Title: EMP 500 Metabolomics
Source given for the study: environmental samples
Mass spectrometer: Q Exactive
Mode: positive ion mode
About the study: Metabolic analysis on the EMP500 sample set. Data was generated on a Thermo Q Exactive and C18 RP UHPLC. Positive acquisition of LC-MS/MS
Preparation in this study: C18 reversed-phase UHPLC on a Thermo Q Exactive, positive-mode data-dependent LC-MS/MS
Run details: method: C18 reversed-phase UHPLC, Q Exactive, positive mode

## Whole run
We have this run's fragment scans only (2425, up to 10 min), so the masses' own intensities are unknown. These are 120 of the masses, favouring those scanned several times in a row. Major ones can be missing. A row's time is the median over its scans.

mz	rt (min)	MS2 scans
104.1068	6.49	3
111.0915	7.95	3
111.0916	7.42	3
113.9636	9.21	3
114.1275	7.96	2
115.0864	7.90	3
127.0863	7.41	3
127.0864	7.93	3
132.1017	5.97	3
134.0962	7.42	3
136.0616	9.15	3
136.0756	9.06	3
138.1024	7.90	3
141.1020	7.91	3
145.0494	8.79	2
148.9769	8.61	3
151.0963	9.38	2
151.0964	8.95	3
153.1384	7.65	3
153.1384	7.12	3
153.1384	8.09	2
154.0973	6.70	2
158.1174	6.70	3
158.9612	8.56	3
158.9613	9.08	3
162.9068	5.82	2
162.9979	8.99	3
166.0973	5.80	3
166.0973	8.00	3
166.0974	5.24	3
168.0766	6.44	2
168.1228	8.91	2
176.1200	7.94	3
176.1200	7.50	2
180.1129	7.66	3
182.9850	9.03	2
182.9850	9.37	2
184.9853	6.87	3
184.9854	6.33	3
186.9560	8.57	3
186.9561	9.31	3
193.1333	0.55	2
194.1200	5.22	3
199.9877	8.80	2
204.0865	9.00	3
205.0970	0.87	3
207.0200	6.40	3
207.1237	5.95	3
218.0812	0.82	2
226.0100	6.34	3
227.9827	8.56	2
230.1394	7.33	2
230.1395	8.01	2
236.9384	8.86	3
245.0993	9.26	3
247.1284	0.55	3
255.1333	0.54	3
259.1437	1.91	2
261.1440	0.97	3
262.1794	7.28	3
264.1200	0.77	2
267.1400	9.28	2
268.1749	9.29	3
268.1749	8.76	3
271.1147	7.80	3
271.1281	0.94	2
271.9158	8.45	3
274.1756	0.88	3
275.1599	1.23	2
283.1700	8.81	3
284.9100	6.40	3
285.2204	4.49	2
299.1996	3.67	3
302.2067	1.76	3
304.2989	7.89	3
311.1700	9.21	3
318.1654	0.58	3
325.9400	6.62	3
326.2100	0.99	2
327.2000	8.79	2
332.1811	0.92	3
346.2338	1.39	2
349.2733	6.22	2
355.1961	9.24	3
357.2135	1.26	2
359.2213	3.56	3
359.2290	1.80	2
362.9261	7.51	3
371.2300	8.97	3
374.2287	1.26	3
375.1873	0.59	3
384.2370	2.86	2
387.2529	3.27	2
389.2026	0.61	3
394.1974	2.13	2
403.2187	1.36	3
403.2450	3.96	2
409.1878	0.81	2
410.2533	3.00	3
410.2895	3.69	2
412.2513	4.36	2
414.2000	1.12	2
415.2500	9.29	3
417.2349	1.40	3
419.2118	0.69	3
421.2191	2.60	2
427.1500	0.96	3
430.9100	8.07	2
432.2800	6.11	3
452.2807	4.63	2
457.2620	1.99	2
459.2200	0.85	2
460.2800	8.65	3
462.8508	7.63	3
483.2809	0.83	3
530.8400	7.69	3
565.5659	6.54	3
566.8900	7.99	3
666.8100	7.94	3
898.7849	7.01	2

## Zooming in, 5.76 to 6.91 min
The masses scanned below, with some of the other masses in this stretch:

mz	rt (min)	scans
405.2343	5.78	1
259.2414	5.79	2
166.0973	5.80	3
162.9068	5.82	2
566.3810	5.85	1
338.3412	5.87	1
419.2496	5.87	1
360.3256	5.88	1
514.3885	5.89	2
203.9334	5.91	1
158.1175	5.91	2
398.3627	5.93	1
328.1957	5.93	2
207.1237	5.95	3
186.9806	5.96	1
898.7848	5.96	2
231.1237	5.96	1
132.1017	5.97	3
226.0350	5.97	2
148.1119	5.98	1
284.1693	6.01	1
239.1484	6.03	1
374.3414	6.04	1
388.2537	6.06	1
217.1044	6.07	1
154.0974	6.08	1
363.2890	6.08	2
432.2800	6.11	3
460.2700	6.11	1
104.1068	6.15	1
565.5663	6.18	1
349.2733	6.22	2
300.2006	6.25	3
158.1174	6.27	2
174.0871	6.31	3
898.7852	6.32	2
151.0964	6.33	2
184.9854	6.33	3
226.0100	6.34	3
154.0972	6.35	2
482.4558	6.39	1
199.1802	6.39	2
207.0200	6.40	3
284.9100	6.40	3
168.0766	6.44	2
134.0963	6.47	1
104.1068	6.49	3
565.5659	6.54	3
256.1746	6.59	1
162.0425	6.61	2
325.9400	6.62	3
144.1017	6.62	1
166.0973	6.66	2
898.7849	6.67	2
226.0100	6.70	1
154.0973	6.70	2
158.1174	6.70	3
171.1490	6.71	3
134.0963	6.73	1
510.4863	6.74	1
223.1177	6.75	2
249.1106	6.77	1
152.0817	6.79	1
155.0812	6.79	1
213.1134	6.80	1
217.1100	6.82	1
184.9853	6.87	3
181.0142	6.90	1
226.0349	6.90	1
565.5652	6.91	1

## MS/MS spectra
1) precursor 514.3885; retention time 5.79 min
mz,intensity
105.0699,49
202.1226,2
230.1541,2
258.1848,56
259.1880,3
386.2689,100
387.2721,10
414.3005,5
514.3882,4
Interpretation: Ion formula probably C32H52NO4+.

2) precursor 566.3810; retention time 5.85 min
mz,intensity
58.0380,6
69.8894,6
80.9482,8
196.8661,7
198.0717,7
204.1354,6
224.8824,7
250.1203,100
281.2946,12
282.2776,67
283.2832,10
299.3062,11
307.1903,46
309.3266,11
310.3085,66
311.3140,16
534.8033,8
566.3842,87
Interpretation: Composition C28H57NO8P+; not identified further.

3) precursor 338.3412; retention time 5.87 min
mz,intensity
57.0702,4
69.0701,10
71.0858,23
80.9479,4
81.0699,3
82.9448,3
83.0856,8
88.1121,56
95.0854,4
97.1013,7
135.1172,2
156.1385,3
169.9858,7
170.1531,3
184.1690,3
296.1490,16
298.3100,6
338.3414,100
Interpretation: C22H44NO+; most likely C22H43NO as [M+H]+. No structure assigned. Class: Fatty Acyls.
Possible structures for C22H43NO [M+H]+ (probability):
CCCCC=CCCCCCCCCCCC(=O)NCCCCC (in silico) 0.17
none of these 0.83

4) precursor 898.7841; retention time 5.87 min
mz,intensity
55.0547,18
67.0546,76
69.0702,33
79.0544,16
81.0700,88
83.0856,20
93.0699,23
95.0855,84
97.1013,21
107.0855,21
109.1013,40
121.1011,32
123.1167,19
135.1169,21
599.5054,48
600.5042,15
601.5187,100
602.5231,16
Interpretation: [M+NH4]+ of TG 54:5, C57H100O6 (rule-based lipid annotation).

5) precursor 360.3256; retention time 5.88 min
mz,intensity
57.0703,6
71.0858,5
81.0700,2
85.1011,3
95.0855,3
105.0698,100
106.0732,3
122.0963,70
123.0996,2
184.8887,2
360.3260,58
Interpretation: C24H42NO+; most likely C24H41NO as [M+H]+. No structure assigned. Class: Fatty Acyls.

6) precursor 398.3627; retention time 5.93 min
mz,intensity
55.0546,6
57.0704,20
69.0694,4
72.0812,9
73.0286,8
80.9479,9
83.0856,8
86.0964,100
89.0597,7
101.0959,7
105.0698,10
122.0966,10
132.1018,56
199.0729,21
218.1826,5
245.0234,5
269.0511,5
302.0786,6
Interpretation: [M+H]+ of C24H47NO3; a weak lead is 4-methyl-2-(octadecanoylamino)pentanoic acid, CCCCCCCCCCCCCCCCCC(=O)NC(CC(C)C)C(=O)O or something close to it.

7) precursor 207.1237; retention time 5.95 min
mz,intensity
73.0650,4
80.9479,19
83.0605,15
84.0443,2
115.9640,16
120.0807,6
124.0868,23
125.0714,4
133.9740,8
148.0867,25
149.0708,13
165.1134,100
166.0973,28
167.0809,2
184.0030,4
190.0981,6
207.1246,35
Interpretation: Composition C10H15N4O+; not identified further.

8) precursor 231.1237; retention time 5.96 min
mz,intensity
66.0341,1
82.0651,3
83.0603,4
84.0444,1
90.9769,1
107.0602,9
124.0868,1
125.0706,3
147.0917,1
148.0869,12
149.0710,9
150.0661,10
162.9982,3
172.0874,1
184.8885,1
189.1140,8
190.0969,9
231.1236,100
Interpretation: Composition C12H15N4O+; not identified further.

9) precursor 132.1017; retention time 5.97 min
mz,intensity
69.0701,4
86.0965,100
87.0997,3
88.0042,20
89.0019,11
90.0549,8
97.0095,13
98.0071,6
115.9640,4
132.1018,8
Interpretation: C6H14NO2+; most likely C6H13NO2 as [M+H]+. No structure assigned.
Possible structures for C6H13NO2 [M+H]+ (probability):
Leucine, CC(C)CC(N)C(=O)O 0.13
Isoleucine, CCC(C)C(N)C(=O)O 0.06
Norleucine, CCCCC(N)C(=O)O 0.04
none of these 0.77

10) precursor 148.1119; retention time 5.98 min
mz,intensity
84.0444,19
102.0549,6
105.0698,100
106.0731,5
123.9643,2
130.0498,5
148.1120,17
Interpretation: Composition C10H14N+; not identified further.

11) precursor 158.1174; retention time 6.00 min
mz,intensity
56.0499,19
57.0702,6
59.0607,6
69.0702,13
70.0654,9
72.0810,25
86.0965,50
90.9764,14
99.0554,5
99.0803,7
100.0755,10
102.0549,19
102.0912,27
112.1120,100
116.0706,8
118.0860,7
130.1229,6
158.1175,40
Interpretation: C8H16NO2+; most likely C8H15NO2 as [M+H]+. No structure assigned. Class: Carboxylic acids and derivatives.

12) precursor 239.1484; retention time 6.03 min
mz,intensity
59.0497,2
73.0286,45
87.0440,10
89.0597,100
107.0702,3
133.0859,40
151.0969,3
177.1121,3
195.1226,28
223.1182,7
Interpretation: Composition C10H23O6+; not identified further. Class: Organooxygen compounds.

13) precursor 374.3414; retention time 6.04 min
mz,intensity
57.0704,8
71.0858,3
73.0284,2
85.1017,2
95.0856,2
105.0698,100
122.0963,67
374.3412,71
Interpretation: C25H44NO+; most likely C25H43NO as [M+H]+. No structure assigned. Class: Fatty Acyls.

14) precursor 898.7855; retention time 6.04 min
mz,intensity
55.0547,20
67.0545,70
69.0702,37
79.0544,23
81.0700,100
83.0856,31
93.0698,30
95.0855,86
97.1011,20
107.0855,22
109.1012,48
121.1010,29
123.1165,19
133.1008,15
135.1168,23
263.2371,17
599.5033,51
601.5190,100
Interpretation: Lipid: TG 54:5 (C57H100O6, [M+NH4]+).

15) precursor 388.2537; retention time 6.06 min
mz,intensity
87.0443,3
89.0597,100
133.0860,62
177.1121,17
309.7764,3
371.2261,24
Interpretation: Best structure, with high confidence: Octaethylene glycol, OCCOCCOCCOCCOCCOCCOCCOCCO (C16H34O9, [M+NH4]+). Class: Organooxygen compounds.
Possible structures for C16H34O9 [M+NH4]+ (probability):
Octaethylene glycol, OCCOCCOCCOCCOCCOCCOCCOCCO 0.91
none of these 0.09

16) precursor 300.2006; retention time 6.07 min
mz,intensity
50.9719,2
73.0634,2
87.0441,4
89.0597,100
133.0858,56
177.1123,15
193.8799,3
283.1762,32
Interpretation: Best structure, with high confidence: Hexaethylene glycol, OCCOCCOCCOCCOCCOCCO (C12H26O7, [M+NH4]+). Class: Organooxygen compounds.
Possible structures for C12H26O7 [M+NH4]+ (probability):
Hexaethylene glycol, OCCOCCOCCOCCOCCOCCO 0.94
none of these 0.06

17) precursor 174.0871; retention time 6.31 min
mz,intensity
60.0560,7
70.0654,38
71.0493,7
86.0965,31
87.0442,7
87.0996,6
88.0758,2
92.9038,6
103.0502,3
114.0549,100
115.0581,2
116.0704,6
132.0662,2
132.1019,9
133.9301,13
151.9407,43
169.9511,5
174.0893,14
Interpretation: Ion formula probably C6H12N3O3+.
Possible structures for C6H11N3O3 [M+H]+ (probability):
2-oxoarginine, N=C(N)NCCCC(=O)C(=O)O 0.37
none of these 0.63

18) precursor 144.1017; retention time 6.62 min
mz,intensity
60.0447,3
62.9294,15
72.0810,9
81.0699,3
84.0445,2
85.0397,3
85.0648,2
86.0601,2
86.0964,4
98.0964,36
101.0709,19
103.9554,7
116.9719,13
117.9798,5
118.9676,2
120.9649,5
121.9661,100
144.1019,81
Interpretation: Losses from the precursor: CH2O2 to 98.0964. Ion formula probably C7H14NO2+. Much of the strong signal is not assigned to this ion.

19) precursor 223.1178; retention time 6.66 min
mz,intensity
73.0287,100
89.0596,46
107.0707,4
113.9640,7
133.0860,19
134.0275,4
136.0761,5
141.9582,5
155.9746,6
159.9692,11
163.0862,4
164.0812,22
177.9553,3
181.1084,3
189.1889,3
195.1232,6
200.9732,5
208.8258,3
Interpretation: Likely 2-[2-[2-(2-hydroxyethoxy)ethoxy]ethoxy]ethyl formate, O=COCCOCCOCCOCCO (C9H18O6, [M+H]+). This scan alone may not settle the call.
Possible structures for C9H18O6 [M+H]+ (probability):
2-[2-[2-(2-hydroxyethoxy)ethoxy]ethoxy]ethyl formate, O=COCCOCCOCCOCCO 0.72
none of these 0.28

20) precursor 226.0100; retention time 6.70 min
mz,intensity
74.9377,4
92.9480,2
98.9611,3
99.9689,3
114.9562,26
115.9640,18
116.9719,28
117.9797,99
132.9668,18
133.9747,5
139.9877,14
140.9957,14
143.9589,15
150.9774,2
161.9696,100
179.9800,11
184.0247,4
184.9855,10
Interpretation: Likely inorganic or metal-containing ion.

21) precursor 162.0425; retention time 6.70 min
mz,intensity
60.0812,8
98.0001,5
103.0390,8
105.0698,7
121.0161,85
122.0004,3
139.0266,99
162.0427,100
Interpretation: Probably not a sample metabolite as such: calcium adduct ion, CaC2H10N4O2+.

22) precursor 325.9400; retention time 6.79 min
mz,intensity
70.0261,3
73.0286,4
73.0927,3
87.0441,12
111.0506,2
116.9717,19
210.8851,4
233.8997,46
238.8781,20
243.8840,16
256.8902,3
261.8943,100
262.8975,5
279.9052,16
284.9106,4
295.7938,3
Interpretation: Likely inorganic or metal-containing ion.

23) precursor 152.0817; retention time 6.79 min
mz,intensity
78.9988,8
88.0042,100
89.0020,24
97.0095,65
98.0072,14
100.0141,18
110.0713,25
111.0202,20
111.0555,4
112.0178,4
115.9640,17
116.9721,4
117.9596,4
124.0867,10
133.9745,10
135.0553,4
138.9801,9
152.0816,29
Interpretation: Losses from the precursor: C2H2O to 110.0713. Ion formula probably C7H10N3O+.

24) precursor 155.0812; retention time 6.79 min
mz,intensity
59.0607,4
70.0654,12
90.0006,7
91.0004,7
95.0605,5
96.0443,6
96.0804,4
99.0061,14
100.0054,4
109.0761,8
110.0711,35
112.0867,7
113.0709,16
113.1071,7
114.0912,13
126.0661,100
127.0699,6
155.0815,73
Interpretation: Losses from the precursor: C2H2O to 113.0709. C7H11N2O2+; most likely C7H10N2O2 as [M+H]+. No structure assigned.

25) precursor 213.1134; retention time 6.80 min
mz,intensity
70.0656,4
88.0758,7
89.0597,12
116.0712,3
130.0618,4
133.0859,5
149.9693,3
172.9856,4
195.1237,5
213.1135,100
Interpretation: Ion formula probably C12H13N4+. Another ion of the same compound would help confirm this.

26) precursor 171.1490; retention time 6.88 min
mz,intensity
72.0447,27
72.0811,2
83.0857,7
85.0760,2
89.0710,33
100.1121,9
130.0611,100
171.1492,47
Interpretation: C9H19N2O+; most likely C9H18N2O as [M+H]+. No structure assigned.

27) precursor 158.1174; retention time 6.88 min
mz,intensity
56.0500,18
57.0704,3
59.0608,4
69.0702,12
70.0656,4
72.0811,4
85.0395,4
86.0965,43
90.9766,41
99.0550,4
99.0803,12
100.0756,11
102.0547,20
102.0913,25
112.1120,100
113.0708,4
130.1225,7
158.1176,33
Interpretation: Losses from the precursor: CH2O2 to 112.1120, C4H8 to 102.0547. C8H16NO2+; most likely C8H15NO2 as [M+H]+. No structure assigned. Class: Carboxylic acids and derivatives.
Possible structures for C8H15NO2 [M+H]+ (probability):
2-(ethenylamino)-4-methylpentanoic acid, C=CNC(CC(C)C)C(=O)O 0.07
2-methyl-4-(2-methylpropyl)-1,3-oxazolidin-5-one, CC(C)CC1NC(C)OC1=O 0.07
none of these 0.86

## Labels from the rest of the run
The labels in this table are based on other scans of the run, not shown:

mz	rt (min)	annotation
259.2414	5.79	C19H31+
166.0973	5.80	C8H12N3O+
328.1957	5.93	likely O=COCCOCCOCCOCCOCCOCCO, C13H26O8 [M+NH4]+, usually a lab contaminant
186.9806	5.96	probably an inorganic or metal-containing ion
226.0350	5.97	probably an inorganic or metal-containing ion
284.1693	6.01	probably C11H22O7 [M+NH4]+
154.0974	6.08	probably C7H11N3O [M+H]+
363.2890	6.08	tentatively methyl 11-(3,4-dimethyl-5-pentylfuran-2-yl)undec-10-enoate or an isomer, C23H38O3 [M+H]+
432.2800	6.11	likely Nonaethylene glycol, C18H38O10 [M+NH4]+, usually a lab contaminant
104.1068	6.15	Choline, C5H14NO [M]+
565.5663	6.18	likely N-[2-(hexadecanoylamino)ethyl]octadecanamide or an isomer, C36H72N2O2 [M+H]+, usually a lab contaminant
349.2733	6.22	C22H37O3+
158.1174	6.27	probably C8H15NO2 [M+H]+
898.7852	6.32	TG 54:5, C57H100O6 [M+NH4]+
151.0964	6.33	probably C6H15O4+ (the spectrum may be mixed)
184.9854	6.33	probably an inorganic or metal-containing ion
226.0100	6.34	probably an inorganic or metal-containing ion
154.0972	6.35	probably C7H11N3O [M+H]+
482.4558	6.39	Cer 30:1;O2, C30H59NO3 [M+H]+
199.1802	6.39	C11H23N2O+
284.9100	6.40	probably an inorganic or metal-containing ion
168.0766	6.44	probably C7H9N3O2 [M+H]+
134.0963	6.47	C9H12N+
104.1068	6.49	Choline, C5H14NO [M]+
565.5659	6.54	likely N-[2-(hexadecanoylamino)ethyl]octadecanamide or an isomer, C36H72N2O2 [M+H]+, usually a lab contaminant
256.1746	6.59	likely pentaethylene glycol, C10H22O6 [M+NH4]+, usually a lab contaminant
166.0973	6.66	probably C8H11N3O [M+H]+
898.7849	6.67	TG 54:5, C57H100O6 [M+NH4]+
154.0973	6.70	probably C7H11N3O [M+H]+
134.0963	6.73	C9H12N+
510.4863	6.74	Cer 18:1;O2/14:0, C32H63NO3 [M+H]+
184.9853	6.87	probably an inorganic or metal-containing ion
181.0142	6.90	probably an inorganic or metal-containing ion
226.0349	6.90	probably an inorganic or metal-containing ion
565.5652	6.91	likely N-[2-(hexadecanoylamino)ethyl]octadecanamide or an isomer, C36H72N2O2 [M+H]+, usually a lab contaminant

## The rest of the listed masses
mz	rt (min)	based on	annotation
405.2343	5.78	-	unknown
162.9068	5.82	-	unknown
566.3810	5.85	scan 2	probably C28H57NO8P+
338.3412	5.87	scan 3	probably C22H43NO [M+H]+
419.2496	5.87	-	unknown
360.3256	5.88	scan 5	probably C24H41NO [M+H]+
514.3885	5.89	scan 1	tentatively C32H52NO4+
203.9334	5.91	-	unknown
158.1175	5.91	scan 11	probably C8H15NO2 [M+H]+
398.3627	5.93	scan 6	tentatively 4-methyl-2-(octadecanoylamino)pentanoic acid or an isomer, C24H47NO3 [M+H]+
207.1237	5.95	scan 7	C10H15N4O+
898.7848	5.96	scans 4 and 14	TG 54:5, C57H100O6 [M+NH4]+
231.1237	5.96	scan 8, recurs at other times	C12H15N4O+ (perhaps background, or a peak's tail)
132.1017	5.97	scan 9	probably C6H13NO2 [M+H]+
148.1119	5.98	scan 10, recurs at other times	C10H14N+ (perhaps background, or a peak's tail)
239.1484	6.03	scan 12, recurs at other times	C10H23O6+ (perhaps background, or a peak's tail)
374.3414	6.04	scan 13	probably C25H43NO [M+H]+
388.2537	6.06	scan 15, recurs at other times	Octaethylene glycol, C16H34O9 [M+NH4]+, usually a lab contaminant (perhaps background, or a peak's tail)
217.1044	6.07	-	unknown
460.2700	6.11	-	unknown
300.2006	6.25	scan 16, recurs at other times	Hexaethylene glycol, C12H26O7 [M+NH4]+, usually a lab contaminant (perhaps background, or a peak's tail)
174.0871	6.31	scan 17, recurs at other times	tentatively C6H12N3O3+ (perhaps background, or a peak's tail)
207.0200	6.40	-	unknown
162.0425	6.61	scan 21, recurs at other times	probably a calcium adduct ion (perhaps background, or a peak's tail)
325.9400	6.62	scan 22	probably an inorganic or metal-containing ion
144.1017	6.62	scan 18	tentatively C7H14NO2+ (the spectrum may be mixed)
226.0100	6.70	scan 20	probably an inorganic or metal-containing ion
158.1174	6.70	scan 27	probably C8H15NO2 [M+H]+
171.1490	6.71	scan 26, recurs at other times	probably C9H18N2O [M+H]+ (perhaps background, or a peak's tail)
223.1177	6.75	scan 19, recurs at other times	likely 2-[2-[2-(2-hydroxyethoxy)ethoxy]ethoxy]ethyl formate, C9H18O6 [M+H]+, usually a lab contaminant (perhaps background, or a peak's tail)
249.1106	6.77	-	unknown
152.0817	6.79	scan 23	tentatively C7H10N3O+
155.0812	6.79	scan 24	probably C7H10N2O2 [M+H]+
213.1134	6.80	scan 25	tentatively C12H13N4+
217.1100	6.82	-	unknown